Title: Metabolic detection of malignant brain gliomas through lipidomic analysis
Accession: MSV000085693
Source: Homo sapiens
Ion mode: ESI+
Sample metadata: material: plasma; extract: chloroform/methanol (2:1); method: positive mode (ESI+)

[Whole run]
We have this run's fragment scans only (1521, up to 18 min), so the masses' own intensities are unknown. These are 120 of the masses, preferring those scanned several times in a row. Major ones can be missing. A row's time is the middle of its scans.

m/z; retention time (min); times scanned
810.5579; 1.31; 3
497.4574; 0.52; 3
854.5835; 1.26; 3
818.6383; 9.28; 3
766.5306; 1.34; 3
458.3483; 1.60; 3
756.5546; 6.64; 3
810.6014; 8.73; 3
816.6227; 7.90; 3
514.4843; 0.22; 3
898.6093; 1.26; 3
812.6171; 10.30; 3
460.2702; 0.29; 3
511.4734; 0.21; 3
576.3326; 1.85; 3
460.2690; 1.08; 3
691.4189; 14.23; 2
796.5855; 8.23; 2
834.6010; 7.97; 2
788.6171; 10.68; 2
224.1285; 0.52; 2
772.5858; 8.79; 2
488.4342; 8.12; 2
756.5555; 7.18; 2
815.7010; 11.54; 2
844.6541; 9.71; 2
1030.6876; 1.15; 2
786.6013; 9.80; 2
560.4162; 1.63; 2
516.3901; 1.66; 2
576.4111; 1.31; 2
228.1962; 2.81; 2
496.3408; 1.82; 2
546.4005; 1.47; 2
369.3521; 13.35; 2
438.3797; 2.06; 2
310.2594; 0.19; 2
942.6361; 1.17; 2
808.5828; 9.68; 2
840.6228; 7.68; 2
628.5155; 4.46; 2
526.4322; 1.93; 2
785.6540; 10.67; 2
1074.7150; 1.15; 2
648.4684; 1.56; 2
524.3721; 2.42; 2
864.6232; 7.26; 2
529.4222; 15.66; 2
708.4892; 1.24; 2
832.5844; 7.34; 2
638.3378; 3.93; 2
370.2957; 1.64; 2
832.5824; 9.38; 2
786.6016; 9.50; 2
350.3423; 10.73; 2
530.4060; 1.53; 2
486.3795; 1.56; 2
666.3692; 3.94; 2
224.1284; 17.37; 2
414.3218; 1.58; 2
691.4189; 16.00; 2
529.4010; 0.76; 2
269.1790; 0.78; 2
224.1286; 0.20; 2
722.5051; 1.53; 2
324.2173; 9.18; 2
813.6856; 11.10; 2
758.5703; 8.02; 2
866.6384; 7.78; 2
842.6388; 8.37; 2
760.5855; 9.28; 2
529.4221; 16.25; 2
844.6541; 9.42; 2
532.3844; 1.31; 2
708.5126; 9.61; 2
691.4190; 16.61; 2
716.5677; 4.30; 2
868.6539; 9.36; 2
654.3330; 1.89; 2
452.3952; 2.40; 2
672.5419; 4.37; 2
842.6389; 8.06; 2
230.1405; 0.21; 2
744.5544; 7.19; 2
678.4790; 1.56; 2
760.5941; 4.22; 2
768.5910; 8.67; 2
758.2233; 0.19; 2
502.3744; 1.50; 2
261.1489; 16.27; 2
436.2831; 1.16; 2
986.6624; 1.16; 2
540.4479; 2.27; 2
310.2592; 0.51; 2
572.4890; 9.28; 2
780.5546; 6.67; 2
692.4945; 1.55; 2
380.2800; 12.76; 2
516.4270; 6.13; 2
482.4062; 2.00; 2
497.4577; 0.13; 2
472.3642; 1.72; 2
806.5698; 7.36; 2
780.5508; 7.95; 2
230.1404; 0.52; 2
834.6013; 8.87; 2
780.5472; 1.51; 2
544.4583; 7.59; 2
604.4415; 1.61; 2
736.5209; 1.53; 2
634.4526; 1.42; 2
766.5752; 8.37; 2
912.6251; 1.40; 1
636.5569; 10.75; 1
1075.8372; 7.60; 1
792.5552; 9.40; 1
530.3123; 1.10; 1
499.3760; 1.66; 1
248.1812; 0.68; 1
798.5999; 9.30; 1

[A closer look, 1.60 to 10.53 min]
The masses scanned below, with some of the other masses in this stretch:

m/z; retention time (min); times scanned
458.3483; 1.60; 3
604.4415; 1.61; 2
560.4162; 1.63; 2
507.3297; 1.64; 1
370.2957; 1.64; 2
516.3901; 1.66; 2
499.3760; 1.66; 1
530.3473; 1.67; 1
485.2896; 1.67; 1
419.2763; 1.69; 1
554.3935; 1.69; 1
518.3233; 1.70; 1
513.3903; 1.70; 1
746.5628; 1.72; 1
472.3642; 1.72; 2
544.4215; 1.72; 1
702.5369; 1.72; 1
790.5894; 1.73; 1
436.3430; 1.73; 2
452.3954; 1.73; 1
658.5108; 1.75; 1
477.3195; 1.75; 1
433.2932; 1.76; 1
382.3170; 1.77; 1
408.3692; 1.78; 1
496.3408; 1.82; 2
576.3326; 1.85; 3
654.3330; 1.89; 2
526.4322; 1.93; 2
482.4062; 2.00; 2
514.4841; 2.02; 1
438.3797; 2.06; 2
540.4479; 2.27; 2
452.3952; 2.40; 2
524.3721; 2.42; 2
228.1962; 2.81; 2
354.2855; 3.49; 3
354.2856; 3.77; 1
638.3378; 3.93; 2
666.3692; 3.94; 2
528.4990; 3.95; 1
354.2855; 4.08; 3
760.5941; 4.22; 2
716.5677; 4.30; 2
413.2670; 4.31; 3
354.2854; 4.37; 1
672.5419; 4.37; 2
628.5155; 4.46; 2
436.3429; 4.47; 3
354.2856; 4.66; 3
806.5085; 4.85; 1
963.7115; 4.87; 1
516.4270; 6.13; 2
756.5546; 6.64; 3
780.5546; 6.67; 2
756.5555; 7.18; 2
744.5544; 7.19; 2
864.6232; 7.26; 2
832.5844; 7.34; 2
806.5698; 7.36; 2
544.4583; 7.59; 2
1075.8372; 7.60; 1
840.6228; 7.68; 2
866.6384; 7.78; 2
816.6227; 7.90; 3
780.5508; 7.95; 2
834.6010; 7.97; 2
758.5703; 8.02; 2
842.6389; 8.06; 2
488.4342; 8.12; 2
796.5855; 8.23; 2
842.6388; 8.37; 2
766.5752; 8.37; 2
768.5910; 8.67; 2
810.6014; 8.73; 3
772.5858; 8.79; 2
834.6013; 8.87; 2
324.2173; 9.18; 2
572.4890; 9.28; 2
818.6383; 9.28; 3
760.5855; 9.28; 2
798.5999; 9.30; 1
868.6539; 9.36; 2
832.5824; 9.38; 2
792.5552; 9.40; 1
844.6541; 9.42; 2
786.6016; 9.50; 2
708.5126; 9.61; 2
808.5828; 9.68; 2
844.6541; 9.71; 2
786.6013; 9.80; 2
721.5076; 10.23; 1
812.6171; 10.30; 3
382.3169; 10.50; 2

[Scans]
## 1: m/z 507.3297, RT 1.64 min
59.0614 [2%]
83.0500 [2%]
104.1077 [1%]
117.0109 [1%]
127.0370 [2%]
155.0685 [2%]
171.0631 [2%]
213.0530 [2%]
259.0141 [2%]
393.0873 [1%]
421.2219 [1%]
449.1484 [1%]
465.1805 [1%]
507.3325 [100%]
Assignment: Ion C27H48NaO7+, likely [M+Na]+ of C27H48O7; structure open. A better scan would help confirm this. Estimated probability 0.89.
Peaks: 83.0500 C5H7O+ | 127.0370 C4H8NaO3+ | 155.0685 C6H12NaO3+ | 171.0631 C6H12NaO4+ | 421.2219 C21H34NaO7+ loss of C6H14 | 507.3325 precursor
Chance of each structure for C27H48O7 [M+Na]+: CCCCCCC(C)(C)c1ccc(OCCOCCOCCOCCOCCOCCO)cc1: 0.39 | something else: 0.61

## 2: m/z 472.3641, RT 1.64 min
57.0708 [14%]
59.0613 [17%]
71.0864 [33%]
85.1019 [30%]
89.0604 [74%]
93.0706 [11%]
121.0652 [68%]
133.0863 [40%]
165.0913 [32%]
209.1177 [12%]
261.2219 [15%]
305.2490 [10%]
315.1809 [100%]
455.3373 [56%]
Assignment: Ion C26H50NO6+, likely [M+NH4]+ of C26H46O6; structure open. Estimated probability 0.73.
Peaks: 57.0708 C4H9+ | 71.0864 C5H11+ | 85.1019 C6H13+ | 93.0706 C7H9+ | 121.0652 C8H9O+ | 165.0913 C10H13O2+ | 209.1177 C12H17O3+ | 315.1809 C16H27O6+

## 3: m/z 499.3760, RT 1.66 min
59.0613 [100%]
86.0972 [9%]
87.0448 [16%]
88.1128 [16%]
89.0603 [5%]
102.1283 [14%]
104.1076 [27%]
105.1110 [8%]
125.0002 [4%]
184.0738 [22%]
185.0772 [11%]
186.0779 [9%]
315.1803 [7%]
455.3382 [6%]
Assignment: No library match. Formula: undetermined. Low-mass fragments fit 104.1076 C5H14NO+, 102.1283 C6H16N+, 88.1128 C5H14N+, 87.0448 C4H7O2+, 86.0972 C5H12N+.

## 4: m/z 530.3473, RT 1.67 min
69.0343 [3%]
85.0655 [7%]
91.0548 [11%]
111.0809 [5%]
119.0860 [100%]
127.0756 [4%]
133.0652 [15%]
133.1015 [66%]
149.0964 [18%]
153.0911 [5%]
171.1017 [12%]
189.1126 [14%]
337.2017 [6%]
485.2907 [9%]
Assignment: Ion C31H48NO6+, likely [M+NH4]+ of C31H44O6; structure open. Estimated probability 0.83. Likely class: Benzene and substituted derivatives. A better scan would help confirm this.
Peaks: 85.0655 C5H9O+ | 91.0548 C7H7+ | 111.0809 C7H11O+ | 119.0860 C9H11+ | 133.0652 C9H9O+ | 133.1015 C10H13+ | 149.0964 C10H13O+ | 153.0911 C9H13O2+ | 171.1017 C9H15O3+ | 189.1126 C9H17O4+ | 337.2017 C19H29O5+ | 485.2907 C29H41O6+ loss of C2H7N

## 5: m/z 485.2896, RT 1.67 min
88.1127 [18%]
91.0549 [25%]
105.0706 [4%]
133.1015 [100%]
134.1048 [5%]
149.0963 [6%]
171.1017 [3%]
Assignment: [M+H]+ of C29H40O6, probably CCCc1ccc(C2OC(C(O)CO)C3OC(c4ccc(CCC)cc4)OC(CCC)C3O2)cc1. Estimated probability 0.74.
Peaks: 91.0549 C7H7+ benzyl/tropylium | 105.0706 C8H9+ | 133.1015 C10H13+ | 149.0963 C10H13O+
Chance of each structure for C29H40O6 [M+H]+: CCCc1ccc(C2OC(C(O)CO)C3OC(c4ccc(CCC)cc4)OC(CCC)C3O2)cc1: 0.74 | something else: 0.26

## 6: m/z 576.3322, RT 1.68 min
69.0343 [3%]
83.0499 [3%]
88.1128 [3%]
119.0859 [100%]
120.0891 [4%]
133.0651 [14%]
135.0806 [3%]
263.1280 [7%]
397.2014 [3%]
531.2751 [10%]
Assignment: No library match. Formula: undetermined. Low-mass fragments fit 133.0651 C9H9O+, 119.0859 C9H11+.

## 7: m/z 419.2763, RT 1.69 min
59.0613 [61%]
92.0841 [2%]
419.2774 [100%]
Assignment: Best ion formula, uncertain: C23H40NaO5+. This ion alone may not settle the call.

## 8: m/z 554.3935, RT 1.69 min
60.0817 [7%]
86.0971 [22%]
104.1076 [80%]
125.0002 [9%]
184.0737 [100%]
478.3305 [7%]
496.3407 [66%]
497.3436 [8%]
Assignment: Ion C26H57N3O7P+, likely [M+NH4]+ of C26H53N2O7P; structure open. Estimated probability 0.72.
Peaks: 60.0817 C3H10N+ | 86.0971 C5H12N+ | 104.1076 C5H14NO+ | 125.0002 C2H6O4P+ | 184.0737 C5H15NO4P+ | 478.3305 C24H49NO6P+ loss of C2H8N2O

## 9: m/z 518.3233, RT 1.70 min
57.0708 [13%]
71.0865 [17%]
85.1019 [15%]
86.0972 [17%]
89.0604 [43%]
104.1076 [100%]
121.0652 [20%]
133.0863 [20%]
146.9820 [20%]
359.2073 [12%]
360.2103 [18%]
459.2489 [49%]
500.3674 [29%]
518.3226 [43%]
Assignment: Likely the lipid LPC 16:0 (C24H50NO7P, [M+Na]+). Estimated probability 0.85.
Peaks: 57.0708 C4H9+ | 71.0865 C5H11+ | 85.1019 C6H13+ | 86.0972 C5H12N+ | 104.1076 C5H14NO+ | 121.0652 C8H9O+ | 146.9820 C2H5NaO4P+ | 518.3226 precursor

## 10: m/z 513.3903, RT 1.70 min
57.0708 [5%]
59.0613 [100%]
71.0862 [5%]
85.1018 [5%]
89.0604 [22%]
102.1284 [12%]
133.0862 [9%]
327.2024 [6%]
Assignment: Best ion formula, uncertain: C28H53N2O6+. This ion alone may not settle the call. Estimated probability 0.70.
Peaks: 57.0708 C4H9+ | 59.0613 C2H7N2+ | 71.0862 C5H11+ | 85.1018 C6H13+ | 102.1284 C6H16N+

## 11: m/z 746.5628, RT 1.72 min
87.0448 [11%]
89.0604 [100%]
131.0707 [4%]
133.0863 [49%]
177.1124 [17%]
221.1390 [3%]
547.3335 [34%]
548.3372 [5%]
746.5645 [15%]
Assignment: Best ion formula, uncertain: C37H80NO13+. Estimated probability 0.66. Likely class: Organooxygen compounds.
Peaks: 87.0448 C4H7O2+ | 89.0604 C4H9O2+ | 133.0863 C6H13O3+ | 177.1124 C8H17O4+ | 746.5645 precursor
Chance of each structure for C37H76O13 [M+NH4]+: CCCCCCCCCCCCCOCCOCCOCCOCCOCCOCCOCCOCCOCCOCCOCCOCCO: 0.16 | CCCCCCCCCCCC(C)OCCOCCOCCOCCOCCOCCOCCOCCOCCOCCOCCOCCO (in silico): 0.06 | something else: 0.78

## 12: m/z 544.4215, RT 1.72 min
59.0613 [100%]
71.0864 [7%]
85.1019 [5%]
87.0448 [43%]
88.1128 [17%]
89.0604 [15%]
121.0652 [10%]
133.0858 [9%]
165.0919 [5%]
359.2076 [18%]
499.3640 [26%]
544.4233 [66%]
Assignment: Ion C30H58NO7+, likely [M+NH4]+ of C30H54O7; structure open. Estimated probability 0.86.
Peaks: 71.0864 C5H11+ | 85.1019 C6H13+ | 87.0448 C4H7O2+ | 121.0652 C8H9O+ | 165.0919 C10H13O2+ | 359.2076 C18H31O7+ | 499.3640 C28H51O7+ loss of C2H7N | 544.4233 precursor

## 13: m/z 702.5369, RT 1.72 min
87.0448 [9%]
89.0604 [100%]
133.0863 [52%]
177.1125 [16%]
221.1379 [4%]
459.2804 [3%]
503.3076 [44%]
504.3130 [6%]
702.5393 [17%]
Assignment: Ion C35H76NO12+, likely [M+NH4]+ of C35H72O12; structure open. Estimated probability 0.87. Likely class: Organooxygen compounds.
Peaks: 87.0448 C4H7O2+ | 89.0604 C4H9O2+ | 133.0863 C6H13O3+ | 177.1125 C8H17O4+ | 503.3076 C22H47O12+ | 702.5393 precursor
Chance of each structure for C35H72O12 [M+NH4]+: CCCCCCCCCCCCCOCCOCCOCCOCCOCCOCCOCCOCCOCCOCCOCCO: 0.46 | CC(C)CCCCCCCCCCOCCOCCOCCOCCOCCOCCOCCOCCOCCOCCOCCO: 0.04 | something else: 0.50

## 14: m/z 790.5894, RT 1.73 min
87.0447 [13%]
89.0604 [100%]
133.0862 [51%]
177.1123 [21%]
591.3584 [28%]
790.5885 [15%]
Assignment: Ion C39H84NO14+, likely [M+NH4]+ of C39H80O14; structure open. Estimated probability 0.76. Likely class: Organooxygen compounds.
Peaks: 87.0447 C4H7O2+ | 89.0604 C4H9O2+ | 133.0862 C6H13O3+ | 177.1123 C8H17O4+ | 790.5885 precursor

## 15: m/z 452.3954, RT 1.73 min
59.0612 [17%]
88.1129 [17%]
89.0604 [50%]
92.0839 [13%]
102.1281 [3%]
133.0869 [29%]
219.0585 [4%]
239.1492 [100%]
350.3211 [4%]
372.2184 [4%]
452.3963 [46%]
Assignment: Tentatively CCCCCCCCCCCCCCOCCOCCOCCOCCOCCO or a related isomer (C24H50O6, [M+NH4]+). Estimated probability 0.67.
Peaks: 239.1492 C10H23O6+ | 452.3963 precursor

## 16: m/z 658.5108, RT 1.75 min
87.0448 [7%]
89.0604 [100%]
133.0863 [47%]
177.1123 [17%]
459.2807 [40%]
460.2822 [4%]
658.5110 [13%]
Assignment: Ion C33H72NO11+, likely [M+NH4]+ of C33H68O11; structure open. Estimated probability 0.78. Likely class: Organooxygen compounds.
Peaks: 87.0448 C4H7O2+ | 89.0604 C4H9O2+ | 133.0863 C6H13O3+ | 177.1123 C8H17O4+ | 658.5110 precursor
Chance of each structure for C33H68O11 [M+NH4]+: C13-Alcohol-10-ethoxylate, CCCCCCCCCCCCCOCCOCCOCCOCCOCCOCCOCCOCCOCCOCCO: 0.23 | CCCCCCCCCCCC(C)OCCOCCOCCOCCOCCOCCOCCOCCOCCOCCO: 0.20 | CC(C)CCCCCCCCCCOCCOCCOCCOCCOCCOCCOCCOCCOCCOCCO: 0.05 | something else: 0.52

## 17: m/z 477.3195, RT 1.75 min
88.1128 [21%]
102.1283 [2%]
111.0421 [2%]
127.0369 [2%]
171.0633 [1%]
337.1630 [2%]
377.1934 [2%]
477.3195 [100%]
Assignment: Elutes with scan 2, and together they fit one molecule, C26H46O6, as [M+NH4]+ there and [M+Na]+ here. So this ion is probably C26H46NaO6+.

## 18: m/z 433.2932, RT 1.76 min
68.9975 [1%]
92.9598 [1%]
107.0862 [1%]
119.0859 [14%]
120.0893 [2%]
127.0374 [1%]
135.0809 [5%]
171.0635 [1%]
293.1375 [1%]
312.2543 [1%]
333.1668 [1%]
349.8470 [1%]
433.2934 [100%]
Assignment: Ion C24H42NaO5+, likely [M+Na]+ of C24H42O5; structure open. This ion alone may not settle the call. Estimated probability 0.89.
Peaks: 68.9975 C3HO2+ | 107.0862 C8H11+ | 119.0859 C9H11+ | 127.0374 C4H8NaO3+ | 135.0809 C9H11O+ | 171.0635 C6H12NaO4+ | 293.1375 C14H22NaO5+ | 433.2934 precursor

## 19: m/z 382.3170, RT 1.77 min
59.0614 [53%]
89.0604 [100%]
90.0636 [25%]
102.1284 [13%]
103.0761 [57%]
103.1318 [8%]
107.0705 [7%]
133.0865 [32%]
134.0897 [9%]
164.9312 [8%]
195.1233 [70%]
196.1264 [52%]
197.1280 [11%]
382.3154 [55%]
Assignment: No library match. Formula: undetermined. Low-mass fragments fit 133.0865 C6H13O3+, 107.0705 C4H11O3+, 103.0761 C5H11O2+, 102.1284 C6H16N+, 89.0604 C4H9O2+.

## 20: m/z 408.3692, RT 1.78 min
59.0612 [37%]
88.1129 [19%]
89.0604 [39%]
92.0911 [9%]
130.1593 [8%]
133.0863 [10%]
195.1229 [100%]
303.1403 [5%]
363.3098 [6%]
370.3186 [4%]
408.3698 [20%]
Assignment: Ion C22H50NO5+, likely [M+NH4]+ of C22H46O5; structure open. Estimated probability 0.80. Likely class: Organooxygen compounds.
Peaks: 195.1229 C8H19O5+ | 408.3698 precursor
Chance of each structure for C22H46O5 [M+NH4]+: 2-[2-[2-(2-tetradecoxyethoxy)ethoxy]ethoxy]ethanol, CCCCCCCCCCCCCCOCCOCCOCCOCCO: 0.21 | CCCCCCCCCCCCC(C)OCCOCCOCCOCCO (in silico): 0.03 | something else: 0.76

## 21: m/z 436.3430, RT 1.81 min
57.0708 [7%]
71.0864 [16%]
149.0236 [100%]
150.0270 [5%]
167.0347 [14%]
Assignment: Ion C26H46NO4+, likely [M+NH4]+ of C26H42O4; structure open. Estimated probability 0.92. Likely class: Benzene and substituted derivatives.
Peaks: 57.0708 C4H9+ | 71.0864 C5H11+ | 149.0236 C8H5O3+ | 167.0347 C8H7O4+
Chance of each structure for C26H42O4 [M+NH4]+: Dinonyl phthalate, CCCCCCCCCOC(=O)c1ccccc1C(=O)OCCCCCCCCC: 0.11 | Octyl decyl phthalate, CCCCCCCCCCOC(=O)c1ccccc1C(=O)OCCCCCCCC: 0.05 | 1-O-heptyl 2-O-undecyl benzene-1,2-dicarboxylate, CCCCCCCCCCCOC(=O)c1ccccc1C(=O)OCCCCCCC: 0.04 | bis(2-ethylheptyl) benzene-1,2-dicarboxylate, CCCCCC(CC)COC(=O)c1ccccc1C(=O)OCC(CC)CCCCC: 0.03 | something else: 0.77

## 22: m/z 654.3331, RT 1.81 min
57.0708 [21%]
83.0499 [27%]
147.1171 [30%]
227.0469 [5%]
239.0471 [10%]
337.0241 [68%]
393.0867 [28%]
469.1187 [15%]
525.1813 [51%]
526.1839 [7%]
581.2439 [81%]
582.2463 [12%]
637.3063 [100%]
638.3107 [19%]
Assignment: Best ion formula, uncertain: C33H54NO8P2+.

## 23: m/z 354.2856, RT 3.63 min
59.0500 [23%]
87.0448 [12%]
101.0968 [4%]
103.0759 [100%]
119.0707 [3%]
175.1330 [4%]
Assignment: Ion C17H40NO6+, likely [M+NH4]+ of C17H36O6; structure open. Estimated probability 0.95. Likely class: Organooxygen compounds.
Peaks: 59.0500 C3H7O+ | 87.0448 C4H7O2+ | 103.0759 C5H11O2+
Chance of each structure for C17H36O6 [M+NH4]+: CCCCOCCOCCOCOCCOCCOCCCC: 0.42 | something else: 0.58

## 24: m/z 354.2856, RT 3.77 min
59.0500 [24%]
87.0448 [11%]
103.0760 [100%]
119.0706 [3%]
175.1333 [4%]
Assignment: Ion C17H40NO6+, likely [M+NH4]+ of C17H36O6; structure open. Estimated probability 0.95. Likely class: Organooxygen compounds.
Peaks: 59.0500 C3H7O+ | 87.0448 C4H7O2+ | 103.0760 C5H11O2+ | 175.1333 C9H19O3+
Chance of each structure for C17H36O6 [M+NH4]+: CCCCOCCOCCOCOCCOCCOCCCC: 0.42 | something else: 0.58

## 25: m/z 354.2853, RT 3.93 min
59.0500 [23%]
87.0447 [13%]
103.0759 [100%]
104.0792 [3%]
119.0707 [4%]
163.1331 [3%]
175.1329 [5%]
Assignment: Ion C17H40NO6+, likely [M+NH4]+ of C17H36O6; structure open. Estimated probability 0.95. Likely class: Organooxygen compounds.
Peaks: 59.0500 C3H7O+ | 87.0447 C4H7O2+ | 103.0759 C5H11O2+ | 175.1329 C9H19O3+
Chance of each structure for C17H36O6 [M+NH4]+: CCCCOCCOCCOCOCCOCCOCCCC: 0.42 | something else: 0.58

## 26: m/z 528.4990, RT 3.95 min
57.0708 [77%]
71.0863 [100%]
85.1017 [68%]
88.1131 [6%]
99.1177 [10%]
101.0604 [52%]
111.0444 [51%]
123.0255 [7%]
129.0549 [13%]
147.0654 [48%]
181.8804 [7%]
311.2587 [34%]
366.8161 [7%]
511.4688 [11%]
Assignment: Ion C32H66NO4+, likely [M+NH4]+ of C32H62O4; structure open. Estimated probability 0.98. Likely class: Fatty Acyls.
Peaks: 57.0708 C4H9+ | 71.0863 C5H11+ | 85.1017 C6H13+ | 99.1177 C7H15+ | 101.0604 C5H9O2+ | 111.0444 C6H7O2+ | 129.0549 C6H9O3+ | 147.0654 C6H11O4+
Chance of each structure for C32H62O4 [M+NH4]+: bis(11-methyldodecyl) hexanedioate, CC(C)CCCCCCCCCCOC(=O)CCCCC(=O)OCCCCCCCCCCC(C)C: 0.23 | ditridecyl hexanedioate, CCCCCCCCCCCCCOC(=O)CCCCC(=O)OCCCCCCCCCCCCC: 0.06 | bis(3-butylnonyl) hexanedioate, CCCCCCC(CCCC)CCOC(=O)CCCCC(=O)OCCC(CCCC)CCCCCC: 0.05 | something else: 0.66

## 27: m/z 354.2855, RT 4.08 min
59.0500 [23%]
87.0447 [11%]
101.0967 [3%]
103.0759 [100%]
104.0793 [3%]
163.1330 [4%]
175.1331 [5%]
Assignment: Ion C17H40NO6+, likely [M+NH4]+ of C17H36O6; structure open. Estimated probability 0.95. Likely class: Organooxygen compounds.
Peaks: 59.0500 C3H7O+ | 87.0447 C4H7O2+ | 103.0759 C5H11O2+ | 175.1331 C9H19O3+
Chance of each structure for C17H36O6 [M+NH4]+: CCCCOCCOCCOCOCCOCCOCCCC: 0.42 | something else: 0.58

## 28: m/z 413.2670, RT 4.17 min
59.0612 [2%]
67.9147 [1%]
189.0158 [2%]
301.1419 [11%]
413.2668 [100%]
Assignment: Ion C24H38NaO4+, likely [M+Na]+ of C24H38O4; structure open. Estimated probability 0.90. Likely class: Benzene and substituted derivatives.
Peaks: 301.1419 C16H22NaO4+ | 413.2668 precursor

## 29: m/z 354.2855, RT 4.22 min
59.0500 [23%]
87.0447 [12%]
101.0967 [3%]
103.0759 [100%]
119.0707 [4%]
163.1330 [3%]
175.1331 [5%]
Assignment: Ion C17H40NO6+, likely [M+NH4]+ of C17H36O6; structure open. Estimated probability 0.95. Likely class: Organooxygen compounds.
Peaks: 59.0500 C3H7O+ | 87.0447 C4H7O2+ | 103.0759 C5H11O2+ | 175.1331 C9H19O3+
Chance of each structure for C17H36O6 [M+NH4]+: CCCCOCCOCCOCOCCOCCOCCCC: 0.42 | something else: 0.58

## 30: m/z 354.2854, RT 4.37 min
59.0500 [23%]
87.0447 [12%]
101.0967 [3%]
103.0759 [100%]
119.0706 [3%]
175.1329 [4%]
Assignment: Ion C17H40NO6+, likely [M+NH4]+ of C17H36O6; structure open. Estimated probability 0.95. Likely class: Organooxygen compounds.
Peaks: 59.0500 C3H7O+ | 87.0447 C4H7O2+ | 103.0759 C5H11O2+ | 175.1329 C9H19O3+
Chance of each structure for C17H36O6 [M+NH4]+: CCCCOCCOCCOCOCCOCCOCCCC: 0.42 | something else: 0.58

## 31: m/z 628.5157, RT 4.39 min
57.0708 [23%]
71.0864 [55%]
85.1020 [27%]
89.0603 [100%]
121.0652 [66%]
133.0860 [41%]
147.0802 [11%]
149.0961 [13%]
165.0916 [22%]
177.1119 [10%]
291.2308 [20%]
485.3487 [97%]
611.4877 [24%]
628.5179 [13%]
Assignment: Ion C36H70NO7+, likely [M+NH4]+ of C36H66O7; structure open. Estimated probability 0.99.
Peaks: 57.0708 C4H9+ | 71.0864 C5H11+ | 85.1020 C6H13+ | 121.0652 C8H9O+ | 149.0961 C10H13O+ | 165.0916 C10H13O2+ | 485.3487 C27H49O7+ | 628.5179 precursor
Chance of each structure for C36H66O7 [M+NH4]+: CCCCCCCCCOCCOCCOCCOCCOCCOCCOc1ccc(CCCCCCCCC)cc1 (in silico): 0.09 | CCCCCCCCCCCCCCCCCCc1ccc(OCCOCCOCCOCCOCCOCCO)cc1: 0.07 | something else: 0.84

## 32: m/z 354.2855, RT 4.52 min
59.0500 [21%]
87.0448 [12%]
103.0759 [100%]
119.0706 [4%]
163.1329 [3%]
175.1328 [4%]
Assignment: Ion C17H40NO6+, likely [M+NH4]+ of C17H36O6; structure open. Estimated probability 0.95.
Peaks: 59.0500 C3H7O+ | 87.0448 C4H7O2+ | 103.0759 C5H11O2+
Chance of each structure for C17H36O6 [M+NH4]+: CCCCOCCOCCOCOCCOCCOCCCC: 0.42 | something else: 0.58

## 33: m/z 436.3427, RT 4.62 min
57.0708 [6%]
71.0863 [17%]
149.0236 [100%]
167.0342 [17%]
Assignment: Ion C26H46NO4+, likely [M+NH4]+ of C26H42O4; structure open. Estimated probability 0.95. Likely class: Benzene and substituted derivatives.
Peaks: 57.0708 C4H9+ | 71.0863 C5H11+ | 149.0236 C8H5O3+ | 167.0342 C8H7O4+

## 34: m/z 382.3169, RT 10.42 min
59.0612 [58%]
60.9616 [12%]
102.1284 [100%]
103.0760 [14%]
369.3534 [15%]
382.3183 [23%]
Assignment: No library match. Formula: undetermined. Low-mass fragments fit 103.0760 C5H11O2+, 102.1284 C6H16N+.

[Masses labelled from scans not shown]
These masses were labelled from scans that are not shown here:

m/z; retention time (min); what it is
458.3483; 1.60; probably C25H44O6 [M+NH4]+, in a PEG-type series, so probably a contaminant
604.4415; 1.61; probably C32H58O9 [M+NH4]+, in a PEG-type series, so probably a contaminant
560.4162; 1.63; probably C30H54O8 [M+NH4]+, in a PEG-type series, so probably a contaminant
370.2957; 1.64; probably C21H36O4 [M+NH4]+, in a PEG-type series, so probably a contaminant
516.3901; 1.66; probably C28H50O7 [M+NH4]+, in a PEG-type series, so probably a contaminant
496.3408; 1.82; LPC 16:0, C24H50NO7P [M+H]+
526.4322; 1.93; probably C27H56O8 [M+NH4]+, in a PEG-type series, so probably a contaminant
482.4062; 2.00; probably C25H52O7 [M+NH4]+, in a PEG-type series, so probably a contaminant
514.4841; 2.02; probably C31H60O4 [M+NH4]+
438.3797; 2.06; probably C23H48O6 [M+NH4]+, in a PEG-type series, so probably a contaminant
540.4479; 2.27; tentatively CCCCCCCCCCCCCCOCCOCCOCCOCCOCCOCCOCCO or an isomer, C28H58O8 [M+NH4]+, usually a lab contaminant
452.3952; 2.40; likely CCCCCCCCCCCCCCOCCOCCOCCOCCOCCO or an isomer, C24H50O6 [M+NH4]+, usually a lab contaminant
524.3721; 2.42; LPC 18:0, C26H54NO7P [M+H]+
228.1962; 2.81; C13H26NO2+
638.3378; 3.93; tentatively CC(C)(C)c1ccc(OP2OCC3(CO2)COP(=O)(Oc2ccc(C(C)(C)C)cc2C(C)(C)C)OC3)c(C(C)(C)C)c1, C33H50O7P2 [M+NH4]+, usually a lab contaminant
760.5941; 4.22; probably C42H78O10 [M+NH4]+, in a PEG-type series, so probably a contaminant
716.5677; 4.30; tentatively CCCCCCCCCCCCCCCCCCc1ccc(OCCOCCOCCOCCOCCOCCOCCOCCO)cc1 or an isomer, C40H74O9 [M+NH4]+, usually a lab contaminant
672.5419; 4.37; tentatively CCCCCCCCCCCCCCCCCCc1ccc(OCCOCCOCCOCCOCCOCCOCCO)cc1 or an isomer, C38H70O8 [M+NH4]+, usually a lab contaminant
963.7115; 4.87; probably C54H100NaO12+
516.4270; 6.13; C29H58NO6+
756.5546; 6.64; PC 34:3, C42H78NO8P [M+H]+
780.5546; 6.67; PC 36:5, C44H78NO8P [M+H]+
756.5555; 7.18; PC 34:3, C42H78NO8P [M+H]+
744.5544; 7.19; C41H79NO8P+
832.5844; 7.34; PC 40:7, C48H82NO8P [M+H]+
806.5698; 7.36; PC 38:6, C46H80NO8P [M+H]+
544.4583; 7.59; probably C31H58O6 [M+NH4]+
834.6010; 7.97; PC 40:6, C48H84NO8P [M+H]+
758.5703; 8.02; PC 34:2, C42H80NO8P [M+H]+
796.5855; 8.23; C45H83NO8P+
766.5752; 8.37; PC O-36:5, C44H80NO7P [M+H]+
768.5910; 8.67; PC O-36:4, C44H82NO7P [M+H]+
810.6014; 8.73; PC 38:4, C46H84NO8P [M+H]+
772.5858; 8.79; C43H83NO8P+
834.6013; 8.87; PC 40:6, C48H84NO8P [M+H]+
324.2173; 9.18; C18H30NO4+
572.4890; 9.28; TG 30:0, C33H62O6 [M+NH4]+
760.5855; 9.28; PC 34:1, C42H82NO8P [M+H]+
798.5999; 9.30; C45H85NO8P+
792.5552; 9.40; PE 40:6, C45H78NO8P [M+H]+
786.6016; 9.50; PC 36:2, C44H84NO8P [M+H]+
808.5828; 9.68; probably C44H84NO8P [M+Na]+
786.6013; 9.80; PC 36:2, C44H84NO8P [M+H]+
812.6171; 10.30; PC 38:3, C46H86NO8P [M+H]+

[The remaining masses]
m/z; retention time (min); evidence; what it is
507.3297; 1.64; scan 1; probably C27H48O7 [M+Na]+
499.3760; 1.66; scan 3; not assigned
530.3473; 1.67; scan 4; probably C31H44O6 [M+NH4]+
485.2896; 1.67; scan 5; likely CCCc1ccc(C2OC(C(O)CO)C3OC(c4ccc(CCC)cc4)OC(CCC)C3O2)cc1, C29H40O6 [M+H]+
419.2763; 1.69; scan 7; tentatively C23H40NaO5+
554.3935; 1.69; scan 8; probably C26H53N2O7P [M+NH4]+
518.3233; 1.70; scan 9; likely LPC 16:0, C24H50NO7P [M+Na]+
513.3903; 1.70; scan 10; tentatively C28H53N2O6+
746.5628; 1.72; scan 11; tentatively C37H80NO13+
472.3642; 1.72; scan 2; probably C26H46O6 [M+NH4]+, in a PEG-type series, so probably a contaminant
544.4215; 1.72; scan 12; probably C30H54O7 [M+NH4]+
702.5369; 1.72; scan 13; probably C35H72O12 [M+NH4]+
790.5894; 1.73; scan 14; probably C39H80O14 [M+NH4]+
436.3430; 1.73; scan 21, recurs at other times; probably C26H42O4 [M+NH4]+ (perhaps background, or a peak's tail)
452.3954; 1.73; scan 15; tentatively CCCCCCCCCCCCCCOCCOCCOCCOCCOCCO or an isomer, C24H50O6 [M+NH4]+, usually a lab contaminant
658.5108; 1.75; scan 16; probably C33H68O11 [M+NH4]+
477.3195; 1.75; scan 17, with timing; probably [M+Na]+ of the molecule that gives 472.3642 (C26H46O6), in a PEG-type series, so probably a contaminant
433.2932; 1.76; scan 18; probably C24H42O5 [M+Na]+
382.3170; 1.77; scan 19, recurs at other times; not assigned (perhaps background, or a peak's tail)
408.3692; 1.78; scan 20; probably C22H46O5 [M+NH4]+, in a PEG-type series, so probably a contaminant
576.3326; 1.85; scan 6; not assigned
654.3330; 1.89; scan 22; tentatively C33H54NO8P2+
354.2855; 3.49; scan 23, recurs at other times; probably C17H36O6 [M+NH4]+ (perhaps background, or a peak's tail)
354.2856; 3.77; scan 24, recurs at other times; probably C17H36O6 [M+NH4]+ (perhaps background, or a peak's tail)
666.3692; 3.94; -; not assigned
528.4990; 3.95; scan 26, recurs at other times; probably C32H62O4 [M+NH4]+ (perhaps background, or a peak's tail)
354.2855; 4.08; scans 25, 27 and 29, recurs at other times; probably C17H36O6 [M+NH4]+ (perhaps background, or a peak's tail)
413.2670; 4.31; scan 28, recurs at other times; probably C24H38O4 [M+Na]+ (perhaps background, or a peak's tail)
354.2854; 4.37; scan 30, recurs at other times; probably C17H36O6 [M+NH4]+ (perhaps background, or a peak's tail)
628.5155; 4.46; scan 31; probably C36H66O7 [M+NH4]+, in a PEG-type series, so probably a contaminant
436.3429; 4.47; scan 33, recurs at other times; probably C26H42O4 [M+NH4]+ (perhaps background, or a peak's tail)
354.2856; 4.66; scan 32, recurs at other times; probably C17H36O6 [M+NH4]+ (perhaps background, or a peak's tail)
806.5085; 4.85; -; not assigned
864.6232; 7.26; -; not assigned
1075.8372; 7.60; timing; probably [2M+Na]+ of the molecule that gives 544.4583 (C31H58O6)
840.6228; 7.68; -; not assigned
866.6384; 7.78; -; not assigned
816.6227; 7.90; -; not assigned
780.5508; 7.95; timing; probably [M+Na]+ of the molecule that gives 758.5703 (PC 34:2)
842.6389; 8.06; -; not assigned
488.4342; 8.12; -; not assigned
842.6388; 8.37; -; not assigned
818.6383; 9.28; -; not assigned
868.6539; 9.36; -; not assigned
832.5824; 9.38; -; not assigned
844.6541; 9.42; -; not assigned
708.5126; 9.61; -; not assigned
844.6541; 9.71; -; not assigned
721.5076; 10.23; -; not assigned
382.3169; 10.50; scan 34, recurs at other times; not assigned (perhaps background, or a peak's tail)

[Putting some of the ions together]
- At 1.72 min, 2 masses probably come from one molecule, C26H46O6, in a PEG-type series, so probably a contaminant: 472.3642 [M+NH4]+ and 477.3195 [M+Na]+.
- At 7.59 min, 2 masses probably come from one molecule, C31H58O6: 544.4583 [M+NH4]+ and 1075.8372 [2M+Na]+.
- At 8.02 min, 2 masses probably come from one molecule, PC 34:2 (C42H80NO8P): 758.5703 [M+H]+ and 780.5508 [M+Na]+.